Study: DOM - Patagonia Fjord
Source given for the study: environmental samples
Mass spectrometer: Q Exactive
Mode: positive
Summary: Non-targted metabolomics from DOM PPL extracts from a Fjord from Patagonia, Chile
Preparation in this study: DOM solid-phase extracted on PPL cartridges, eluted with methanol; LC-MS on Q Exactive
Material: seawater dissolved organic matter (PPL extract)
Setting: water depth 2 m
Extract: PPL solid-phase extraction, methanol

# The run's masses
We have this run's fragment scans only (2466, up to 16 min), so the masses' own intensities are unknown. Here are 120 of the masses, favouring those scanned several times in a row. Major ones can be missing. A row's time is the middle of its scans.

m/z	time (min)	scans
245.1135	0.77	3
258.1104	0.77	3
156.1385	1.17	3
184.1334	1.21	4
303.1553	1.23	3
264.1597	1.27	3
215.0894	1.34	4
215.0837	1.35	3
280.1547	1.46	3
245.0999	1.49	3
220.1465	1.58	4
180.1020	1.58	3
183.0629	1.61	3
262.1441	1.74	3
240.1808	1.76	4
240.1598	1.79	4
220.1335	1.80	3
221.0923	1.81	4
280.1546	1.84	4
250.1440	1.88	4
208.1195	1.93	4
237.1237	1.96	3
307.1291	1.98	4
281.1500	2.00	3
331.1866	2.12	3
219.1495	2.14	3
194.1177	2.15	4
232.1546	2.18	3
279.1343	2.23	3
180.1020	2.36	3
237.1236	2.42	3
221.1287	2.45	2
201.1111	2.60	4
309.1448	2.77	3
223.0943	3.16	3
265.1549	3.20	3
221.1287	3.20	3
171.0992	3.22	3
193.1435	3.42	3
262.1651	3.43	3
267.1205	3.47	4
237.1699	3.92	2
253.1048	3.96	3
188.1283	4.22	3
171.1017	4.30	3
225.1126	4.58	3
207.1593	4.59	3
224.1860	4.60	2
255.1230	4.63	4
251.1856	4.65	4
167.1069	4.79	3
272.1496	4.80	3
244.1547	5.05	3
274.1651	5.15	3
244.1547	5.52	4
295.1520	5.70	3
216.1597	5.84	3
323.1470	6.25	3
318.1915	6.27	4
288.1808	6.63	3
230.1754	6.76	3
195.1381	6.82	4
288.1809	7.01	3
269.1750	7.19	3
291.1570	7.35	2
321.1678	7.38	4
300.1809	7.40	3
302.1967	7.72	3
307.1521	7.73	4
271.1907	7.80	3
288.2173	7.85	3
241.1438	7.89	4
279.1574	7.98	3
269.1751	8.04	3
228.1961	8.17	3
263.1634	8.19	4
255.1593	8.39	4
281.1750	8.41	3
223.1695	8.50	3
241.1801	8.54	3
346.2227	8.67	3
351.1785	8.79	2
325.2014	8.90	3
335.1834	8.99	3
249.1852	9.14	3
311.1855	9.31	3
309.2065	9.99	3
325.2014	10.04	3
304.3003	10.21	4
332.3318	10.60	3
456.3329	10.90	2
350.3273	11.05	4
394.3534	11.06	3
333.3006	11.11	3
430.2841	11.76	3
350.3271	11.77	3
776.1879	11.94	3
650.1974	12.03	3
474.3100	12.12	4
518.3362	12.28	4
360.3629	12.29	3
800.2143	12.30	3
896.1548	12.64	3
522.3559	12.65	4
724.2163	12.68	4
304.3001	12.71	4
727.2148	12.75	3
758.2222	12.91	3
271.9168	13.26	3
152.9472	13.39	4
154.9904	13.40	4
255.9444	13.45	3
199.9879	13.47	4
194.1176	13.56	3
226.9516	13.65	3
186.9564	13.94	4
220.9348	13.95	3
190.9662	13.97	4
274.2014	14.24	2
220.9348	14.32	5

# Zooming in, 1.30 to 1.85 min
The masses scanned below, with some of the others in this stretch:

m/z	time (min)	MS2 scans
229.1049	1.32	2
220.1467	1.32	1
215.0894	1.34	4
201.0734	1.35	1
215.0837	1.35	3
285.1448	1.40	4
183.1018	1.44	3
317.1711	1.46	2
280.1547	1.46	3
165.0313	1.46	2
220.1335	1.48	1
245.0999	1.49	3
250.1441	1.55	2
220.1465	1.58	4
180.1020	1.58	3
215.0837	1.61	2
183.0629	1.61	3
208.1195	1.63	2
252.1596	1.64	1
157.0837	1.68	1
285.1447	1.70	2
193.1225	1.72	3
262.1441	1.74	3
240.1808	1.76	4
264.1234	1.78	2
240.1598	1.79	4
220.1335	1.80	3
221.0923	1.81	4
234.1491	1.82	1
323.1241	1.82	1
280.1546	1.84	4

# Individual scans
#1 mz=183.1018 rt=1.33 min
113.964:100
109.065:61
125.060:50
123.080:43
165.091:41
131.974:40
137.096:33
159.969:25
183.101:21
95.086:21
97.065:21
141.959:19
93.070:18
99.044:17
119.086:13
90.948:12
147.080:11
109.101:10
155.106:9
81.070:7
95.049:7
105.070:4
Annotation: C10H15O3+; most likely C10H14O3 as [M+H]+. No structure assigned. Confidence 0.82.
Peaks: 81.070: C6H9+ (C4H6O3 lost); 93.070: C7H9+ (C3H6O3 lost); 95.049: C6H7O+ (C4H8O2 lost); 95.086: C7H11+ (C3H4O3 lost); 97.065: C6H9O+ (C4H6O2 lost); 99.044: C5H7O2+ (C5H8O lost); 105.070: C8H9+ (C2H6O3 lost); 109.065: C7H9O+ (C3H6O2 lost); 109.101: C8H13+ (C2H2O3 lost); 119.086: C9H11+ (CH2O2 + H2O lost); 125.060: C7H9O2+ (C3H6O lost); 137.096: C9H13O+ (CH2O2 lost); 147.080: C10H11O+ (2 H2O lost); 155.106: C9H15O2+ (CO lost); 165.091: C10H13O2+ (H2O lost); 183.101: C10H15O3+ (precursor)

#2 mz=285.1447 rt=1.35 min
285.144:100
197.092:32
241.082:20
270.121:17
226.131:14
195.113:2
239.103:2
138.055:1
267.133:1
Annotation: [M+H]+ of Palythene (C13H20N2O5); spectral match. C1C(NC=CC)=C(OC)C(=NCC(=O)O)CC1(O)CO Alternative with the same formula: CCC=NC1=C(OC)C(=NCC(=O)O)CC(O)(CO)C1.
Peaks: 138.055: C7H8NO2+ (C6H13NO3 lost); 195.113: C10H15N2O2+ (C3H6O3 lost); 197.092: C9H13N2O3+ (C4H8O2 lost); 226.131: C11H18N2O3+•; 239.103: C11H15N2O4+ (C2H6O lost); 241.082: C10H13N2O5+ (C3H8 lost); 267.133: C13H19N2O4+ (H2O lost); 270.121: C12H18N2O5+•; 285.144: C13H21N2O5+ (precursor)

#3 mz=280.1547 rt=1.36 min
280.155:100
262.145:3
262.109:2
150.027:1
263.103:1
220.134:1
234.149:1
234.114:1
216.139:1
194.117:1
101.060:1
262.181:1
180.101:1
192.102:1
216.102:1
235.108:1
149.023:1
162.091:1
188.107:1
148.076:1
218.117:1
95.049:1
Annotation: Composition C15H22NO4+; not identified further. Confidence 0.99.
Peaks: 95.049: C6H7O+ (C9H15NO3 lost); 101.060: C5H9O2+ (C10H13NO2 lost); 148.076: C9H10NO+ (C6H12O3 lost); 149.023: C8H5O3+ (C7H17NO lost); 162.091: C10H12NO+ (C5H10O3 lost); 180.101: C10H14NO2+ (C5H8O2 lost); 188.107: C12H14NO+ (C3H8O3 lost); 192.102: C11H14NO2+ (C4H8O2 lost); 194.117: C11H16NO2+ (C4H6O2 lost); 216.102: C13H14NO2+; 216.139: C14H18NO+ (CH2O2 + H2O lost); 218.117: C13H16NO2+ (C2H6O2 lost); 220.134: C13H18NO2+ (C2H4O2 lost); 234.149: C14H20NO2+ (CH2O2 lost); 280.155: C15H22NO4+ (precursor)

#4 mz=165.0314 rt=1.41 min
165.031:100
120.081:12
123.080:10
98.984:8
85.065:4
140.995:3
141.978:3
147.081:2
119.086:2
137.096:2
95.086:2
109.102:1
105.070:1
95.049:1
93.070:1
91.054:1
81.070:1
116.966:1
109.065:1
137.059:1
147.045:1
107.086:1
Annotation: Precursor loses HPO3 to 85.065. Fragments with one fitting formula: 85.065 C5H9O+, 81.070 C6H9+.

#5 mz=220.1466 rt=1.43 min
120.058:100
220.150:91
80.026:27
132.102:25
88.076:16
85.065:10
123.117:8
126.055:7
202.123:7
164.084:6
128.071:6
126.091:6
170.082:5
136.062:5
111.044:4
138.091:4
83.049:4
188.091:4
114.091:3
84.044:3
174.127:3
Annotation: Fragments with one fitting formula: 88.076 C4H10NO+, 85.065 C5H9O+.

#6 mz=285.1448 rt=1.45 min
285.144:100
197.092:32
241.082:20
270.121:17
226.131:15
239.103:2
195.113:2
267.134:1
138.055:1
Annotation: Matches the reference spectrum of Palythene. Formula C13H20N2O5, ion [M+H]+, structure C1(NC=CC)=C(OC)C(=NCC(=O)O)CC(O)(CO)C1. Ambiguous: CCC=NC1=C(OC)C(=NCC(=O)O)CC(O)(CO)C1 fits too.
Peaks: 138.055: C7H8NO2+ (C6H13NO3 lost); 195.113: C10H15N2O2+ (C3H6O3 lost); 197.092: C9H13N2O3+ (C4H8O2 lost); 226.131: C11H18N2O3+•; 239.103: C11H15N2O4+ (C2H6O lost); 241.082: C10H13N2O5+ (C3H8 lost); 267.134: C13H19N2O4+ (H2O lost); 270.121: C12H18N2O5+•; 285.144: C13H21N2O5+ (precursor)

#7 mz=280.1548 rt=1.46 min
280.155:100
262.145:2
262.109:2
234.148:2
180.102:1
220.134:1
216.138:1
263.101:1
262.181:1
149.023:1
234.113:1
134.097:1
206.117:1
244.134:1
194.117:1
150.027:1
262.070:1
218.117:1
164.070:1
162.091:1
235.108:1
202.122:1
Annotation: Composition C15H22NO4+; not identified further. Confidence 0.95.
Peaks: 134.097: C9H12N+ (C6H10O4 lost); 149.023: C8H5O3+ (C7H17NO lost); 162.091: C10H12NO+ (C5H10O3 lost); 164.070: C9H10NO2+ (C6H12O2 lost); 180.102: C10H14NO2+ (C5H8O2 lost); 194.117: C11H16NO2+ (C4H6O2 lost); 202.122: C13H16NO+ (C2H6O3 lost); 206.117: C12H16NO2+ (C3H6O2 lost); 216.138: C14H18NO+ (CH2O2 + H2O lost); 218.117: C13H16NO2+ (C2H6O2 lost); 220.134: C13H18NO2+ (C2H4O2 lost); 234.113: C13H16NO3+ (C2H6O lost); 262.145: C15H20NO3+ (H2O lost); 280.155: C15H22NO4+ (precursor)

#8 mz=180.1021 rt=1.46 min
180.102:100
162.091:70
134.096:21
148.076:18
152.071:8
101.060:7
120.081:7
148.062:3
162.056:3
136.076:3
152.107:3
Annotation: Composition C10H14NO2+; not identified further. Confidence 1.00.
Peaks: 101.060: C5H9O2+ (C5H5N lost); 120.081: C8H10N+ (C2H4O2 lost); 134.096: C9H12N+ (CH2O2 lost); 148.076: C9H10NO+ (CH4O lost); 152.071: C8H10NO2+ (C2H4 lost); 162.091: C10H12NO+ (H2O lost); 180.102: C10H14NO2+ (precursor)

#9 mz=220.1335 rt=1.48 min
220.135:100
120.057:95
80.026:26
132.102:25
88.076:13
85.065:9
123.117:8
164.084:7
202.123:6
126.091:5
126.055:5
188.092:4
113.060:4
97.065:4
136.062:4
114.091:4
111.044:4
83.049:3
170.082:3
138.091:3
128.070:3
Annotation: Composition C13H18NO2+; not identified further. Confidence 0.97.
Peaks: 80.026: C5H4O+•; 85.065: C5H9O+ (C8H9NO lost); 88.076: C4H10NO+ (C9H8O lost); 120.057: C8H8O+•; 123.117: C9H15+ (C4H3NO2 lost); 126.055: C6H8NO2+ (C7H10 lost); 126.091: C7H12NO+ (C6H6O lost); 132.102: C6H14NO2+ (C7H4 lost); 202.123: C13H16NO+ (H2O lost); 220.135: C13H18NO2+ (precursor)

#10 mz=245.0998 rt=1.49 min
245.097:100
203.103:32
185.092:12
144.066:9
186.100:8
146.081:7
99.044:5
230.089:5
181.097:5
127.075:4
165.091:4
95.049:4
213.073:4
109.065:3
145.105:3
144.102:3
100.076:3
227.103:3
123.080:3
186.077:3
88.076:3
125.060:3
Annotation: Precursor loses CH4O to 213.073. Fragments with one fitting formula: 109.065 C7H9O+, 100.076 C5H10NO+, 95.049 C6H7O+, 88.076 C4H10NO+.

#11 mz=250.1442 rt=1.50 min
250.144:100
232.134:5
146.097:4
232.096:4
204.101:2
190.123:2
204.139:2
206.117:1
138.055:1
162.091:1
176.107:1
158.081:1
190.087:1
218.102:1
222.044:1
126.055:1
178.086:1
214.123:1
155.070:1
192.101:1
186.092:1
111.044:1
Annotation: Composition C14H20NO3+; not identified further. Confidence 0.99.
Peaks: 111.044: C6H7O2+ (C8H13NO lost); 126.055: C6H8NO2+ (C8H12O lost); 138.055: C7H8NO2+ (C7H12O lost); 146.097: C10H12N+ (C4H8O3 lost); 155.070: C8H11O3+ (C6H9N lost); 158.081: C7H12NO3+ (C7H8 lost); 162.091: C10H12NO+ (C4H8O2 lost); 176.107: C11H14NO+ (C3H6O2 lost); 178.086: C10H12NO2+ (C4H8O lost); 186.092: C12H12NO+; 190.087: C11H12NO2+ (C3H8O lost); 190.123: C12H16NO+ (C2H4O2 lost); 192.101: C11H14NO2+ (C3H6O lost); 204.101: C12H14NO2+ (C2H6O lost); 204.139: C13H18NO+ (CH2O2 lost); 206.117: C12H16NO2+ (C2H4O lost); 214.123: C14H16NO+ (2 H2O lost); 232.134: C14H18NO2+ (H2O lost); 250.144: C14H20NO3+ (precursor)

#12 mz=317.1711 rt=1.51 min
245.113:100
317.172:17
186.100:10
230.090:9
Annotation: C14H25N2O6+; most likely C14H24N2O6 as [M+H]+. No structure assigned. Confidence 0.73.
Peaks: 245.113: C10H17N2O5+ (C4H8O lost); 317.172: C14H25N2O6+ (precursor)

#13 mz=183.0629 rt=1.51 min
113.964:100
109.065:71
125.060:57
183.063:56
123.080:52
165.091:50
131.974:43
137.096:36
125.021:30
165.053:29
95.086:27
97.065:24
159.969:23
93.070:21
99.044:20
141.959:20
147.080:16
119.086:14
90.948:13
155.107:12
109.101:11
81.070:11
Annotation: C7H12NaO4+; most likely C7H12O4 as [M+Na]+. No structure assigned. Some main peaks are unassigned, so the spectrum may be mixed.

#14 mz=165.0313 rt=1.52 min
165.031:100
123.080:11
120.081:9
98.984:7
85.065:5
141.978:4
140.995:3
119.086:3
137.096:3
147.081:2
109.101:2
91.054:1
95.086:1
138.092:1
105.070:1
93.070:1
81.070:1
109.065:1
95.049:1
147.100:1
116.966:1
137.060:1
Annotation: Precursor loses HPO3 to 85.065. Fragments with one fitting formula: 85.065 C5H9O+, 81.070 C6H9+.

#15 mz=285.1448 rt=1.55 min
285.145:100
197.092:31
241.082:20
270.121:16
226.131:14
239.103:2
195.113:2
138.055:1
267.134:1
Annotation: Palythene, C13H20N2O5, [M+H]+, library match (level 2). SMILES CC=CNC1=C(OC)C(=NCC(=O)O)CC(O)(CO)C1 The isomer CCC=NC1=C(OC)C(=NCC(=O)O)CC(O)(CO)C1 fits about as well.
Peaks: 138.055: C7H8NO2+ (C6H13NO3 lost); 195.113: C10H15N2O2+ (C3H6O3 lost); 197.092: C9H13N2O3+ (C4H8O2 lost); 226.131: C11H18N2O3+•; 239.103: C11H15N2O4+ (C2H6O lost); 241.082: C10H13N2O5+ (C3H8 lost); 267.134: C13H19N2O4+ (H2O lost); 270.121: C12H18N2O5+•; 285.145: C13H21N2O5+ (precursor)

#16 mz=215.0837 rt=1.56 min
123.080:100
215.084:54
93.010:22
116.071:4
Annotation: Ranked ion formulas (unconfirmed): C12H16KO+, score 0.11.

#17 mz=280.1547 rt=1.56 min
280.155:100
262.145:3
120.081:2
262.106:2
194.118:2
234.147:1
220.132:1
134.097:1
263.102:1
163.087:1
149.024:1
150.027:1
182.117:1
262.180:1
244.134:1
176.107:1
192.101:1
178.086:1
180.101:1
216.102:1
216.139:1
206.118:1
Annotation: Composition C15H22NO4+; not identified further.

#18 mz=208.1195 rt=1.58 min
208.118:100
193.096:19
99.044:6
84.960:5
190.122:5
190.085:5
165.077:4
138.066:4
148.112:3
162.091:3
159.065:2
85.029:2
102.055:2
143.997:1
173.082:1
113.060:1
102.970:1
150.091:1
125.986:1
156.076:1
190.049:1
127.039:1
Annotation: Best ion formula, uncertain: C9H14N5O+. Confidence 0.88.
Ranked candidates for C9H13N5O [M+H]+: 2-(dimethylamino)-3,7-dimethylpurin-6-one, CN(C)c1nc(=O)c2c(ncn2C)n1C: 0.09; 2-(dimethylamino)-1,9-dimethylpurin-6-one, CN(C)c1nc2c(ncn2C)c(=O)n1C: 0.06; none of these: 0.85
Peaks: 138.066: C6H8N3O+ (C3H6N2 lost); 165.077: C7H9N4O+ (C2H5N lost); 173.082: C9H9N4+ (H2O + NH3 lost); 190.085: C9H10N4O+•; 193.096: C8H11N5O+•; 208.118: C9H14N5O+ (precursor)

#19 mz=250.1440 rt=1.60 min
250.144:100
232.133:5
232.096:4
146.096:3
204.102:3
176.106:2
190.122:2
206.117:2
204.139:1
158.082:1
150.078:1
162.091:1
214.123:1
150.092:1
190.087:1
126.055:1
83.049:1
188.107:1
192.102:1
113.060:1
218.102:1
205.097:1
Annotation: Composition C14H20NO3+; not identified further. Confidence 1.00.
Peaks: 83.049: C5H7O+ (C9H13NO2 lost); 113.060: C6H9O2+ (C8H11NO lost); 126.055: C6H8NO2+ (C8H12O lost); 146.096: C10H12N+ (C4H8O3 lost); 150.092: C9H12NO+ (C5H8O2 lost); 158.082: C7H12NO3+ (C7H8 lost); 162.091: C10H12NO+ (C4H8O2 lost); 176.106: C11H14NO+ (C3H6O2 lost); 188.107: C12H14NO+ (C2H6O2 lost); 190.087: C11H12NO2+ (C3H8O lost); 190.122: C12H16NO+ (C2H4O2 lost); 192.102: C11H14NO2+ (C3H6O lost); 204.102: C12H14NO2+ (C2H6O lost); 204.139: C13H18NO+ (CH2O2 lost); 206.117: C12H16NO2+ (C2H4O lost); 214.123: C14H16NO+ (2 H2O lost); 232.133: C14H18NO2+ (H2O lost); 250.144: C14H20NO3+ (precursor)

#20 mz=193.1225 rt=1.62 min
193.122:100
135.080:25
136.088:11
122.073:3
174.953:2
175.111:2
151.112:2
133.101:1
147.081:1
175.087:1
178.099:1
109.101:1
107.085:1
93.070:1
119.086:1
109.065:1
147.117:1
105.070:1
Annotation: Composition C12H17O2+; not identified further. Confidence 0.99.
Peaks: 107.085: C8H11+ (C4H6O2 lost); 109.101: C8H13+ (C4H4O2 lost); 122.073: C8H10O+•; 133.101: C10H13+ (C2H4O2 lost); 135.080: C9H11O+ (C3H6O lost); 136.088: C9H12O+•; 147.081: C10H11O+ (C2H6O lost); 151.112: C10H15O+ (C2H2O lost); 193.122: C12H17O2+ (precursor)

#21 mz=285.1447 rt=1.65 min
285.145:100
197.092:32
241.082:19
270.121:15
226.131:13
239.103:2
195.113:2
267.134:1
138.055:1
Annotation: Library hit: Palythene; C13H20N2O5; [M+H]+; CC=CNC1=C(OC)C(=NCC(=O)O)CC(O)(CO)C1. Alternative with the same formula: CCC=NC1=C(OC)C(=NCC(=O)O)CC(O)(CO)C1.
Peaks: 138.055: C7H8NO2+ (C6H13NO3 lost); 195.113: C10H15N2O2+ (C3H6O3 lost); 197.092: C9H13N2O3+ (C4H8O2 lost); 226.131: C11H18N2O3+•; 239.103: C11H15N2O4+ (C2H6O lost); 241.082: C10H13N2O5+ (C3H8 lost); 267.134: C13H19N2O4+ (H2O lost); 270.121: C12H18N2O5+•; 285.145: C13H21N2O5+ (precursor)

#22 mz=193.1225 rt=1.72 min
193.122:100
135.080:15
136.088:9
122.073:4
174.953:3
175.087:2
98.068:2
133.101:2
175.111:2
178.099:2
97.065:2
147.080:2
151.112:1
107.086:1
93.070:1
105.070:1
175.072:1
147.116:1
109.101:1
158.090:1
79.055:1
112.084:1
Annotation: Composition C12H17O2+; not identified further. Confidence 0.99.
Peaks: 79.055: C6H7+ (C6H10O2 lost); 93.070: C7H9+ (C5H8O2 lost); 97.065: C6H9O+ (C6H8O lost); 105.070: C8H9+ (C4H8O2 lost); 107.086: C8H11+ (C4H6O2 lost); 109.101: C8H13+ (C4H4O2 lost); 122.073: C8H10O+•; 133.101: C10H13+ (C2H4O2 lost); 135.080: C9H11O+ (C3H6O lost); 136.088: C9H12O+•; 147.080: C10H11O+ (C2H6O lost); 147.116: C11H15+ (CH2O2 lost); 151.112: C10H15O+ (C2H2O lost); 178.099: C11H14O2+•; 193.122: C12H17O2+ (precursor)

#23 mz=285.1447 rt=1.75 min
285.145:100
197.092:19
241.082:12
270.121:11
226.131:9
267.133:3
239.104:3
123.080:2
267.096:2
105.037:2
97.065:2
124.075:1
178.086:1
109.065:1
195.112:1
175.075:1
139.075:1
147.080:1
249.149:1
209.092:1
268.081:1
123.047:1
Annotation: C13H21N2O5+; most likely C13H20N2O5 as [M+H]+. No structure assigned. Confidence 0.81. Likely class: Carboxylic acids and derivatives.
Ranked candidates for C13H20N2O5 [M+H]+: Palythene, CC=CNC1=C(OC)C(=NCC(=O)O)CC(O)(CO)C1: 0.45; none of these: 0.55
Peaks: 97.065: C6H9O+ (C7H12N2O4 lost); 109.065: C7H9O+ (C6H12N2O4 lost); 124.075: C7H10NO+ (C6H11NO4 lost); 139.075: C8H11O2+ (C5H10N2O3 lost); 147.080: C10H11O+ (C3H10N2O4 lost); 175.075: C11H11O2+; 178.086: C10H12NO2+ (C3H9NO3 lost); 195.112: C10H15N2O2+ (C3H6O3 lost); 197.092: C9H13N2O3+ (C4H8O2 lost); 209.092: C10H13N2O3+ (C3H8O2 lost); 226.131: C11H18N2O3+•; 241.082: C10H13N2O5+ (C3H8 lost); 267.133: C13H19N2O4+ (H2O lost); 270.121: C12H18N2O5+•; 285.145: C13H21N2O5+ (precursor)

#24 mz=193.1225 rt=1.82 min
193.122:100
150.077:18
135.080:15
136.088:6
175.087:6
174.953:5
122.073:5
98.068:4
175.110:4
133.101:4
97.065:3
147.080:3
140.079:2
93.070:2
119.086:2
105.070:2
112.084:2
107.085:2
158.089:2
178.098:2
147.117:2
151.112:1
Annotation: Composition C12H17O2+; not identified further. Confidence 0.99.
Peaks: 93.070: C7H9+ (C5H8O2 lost); 97.065: C6H9O+ (C6H8O lost); 105.070: C8H9+ (C4H8O2 lost); 107.085: C8H11+ (C4H6O2 lost); 119.086: C9H11+ (C3H6O2 lost); 122.073: C8H10O+•; 133.101: C10H13+ (C2H4O2 lost); 135.080: C9H11O+ (C3H6O lost); 136.088: C9H12O+•; 147.080: C10H11O+ (C2H6O lost); 147.117: C11H15+ (CH2O2 lost); 151.112: C10H15O+ (C2H2O lost); 193.122: C12H17O2+ (precursor)

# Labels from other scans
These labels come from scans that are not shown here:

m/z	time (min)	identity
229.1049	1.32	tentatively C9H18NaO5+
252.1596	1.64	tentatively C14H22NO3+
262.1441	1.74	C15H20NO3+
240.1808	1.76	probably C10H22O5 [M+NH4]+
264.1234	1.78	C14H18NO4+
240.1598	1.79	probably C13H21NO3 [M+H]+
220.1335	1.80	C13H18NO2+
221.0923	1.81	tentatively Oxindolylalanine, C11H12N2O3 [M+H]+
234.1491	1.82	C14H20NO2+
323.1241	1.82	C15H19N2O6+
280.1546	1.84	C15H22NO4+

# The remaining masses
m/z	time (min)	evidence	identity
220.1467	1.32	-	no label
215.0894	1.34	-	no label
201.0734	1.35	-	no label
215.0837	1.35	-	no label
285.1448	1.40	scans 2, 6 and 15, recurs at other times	putatively Palythene or an isomer, C13H20N2O5 [M+H]+ (perhaps background, or a peak's tail)
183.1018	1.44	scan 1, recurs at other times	probably C10H14O3 [M+H]+ (perhaps background, or a peak's tail)
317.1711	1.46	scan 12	probably C14H24N2O6 [M+H]+
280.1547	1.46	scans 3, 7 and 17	C15H22NO4+
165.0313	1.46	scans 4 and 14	no label
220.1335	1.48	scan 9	C13H18NO2+
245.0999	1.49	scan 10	no label
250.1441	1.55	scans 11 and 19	C14H20NO3+
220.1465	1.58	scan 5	no label
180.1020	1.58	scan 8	C10H14NO2+
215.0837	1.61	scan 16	no label
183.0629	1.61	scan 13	probably C7H12O4 [M+Na]+ (the spectrum may be mixed)
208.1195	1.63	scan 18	tentatively C9H14N5O+
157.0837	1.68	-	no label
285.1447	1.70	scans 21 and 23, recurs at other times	putatively Palythene or an isomer, C13H20N2O5 [M+H]+ (perhaps background, or a peak's tail)
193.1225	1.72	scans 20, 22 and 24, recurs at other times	C12H17O2+ (perhaps background, or a peak's tail)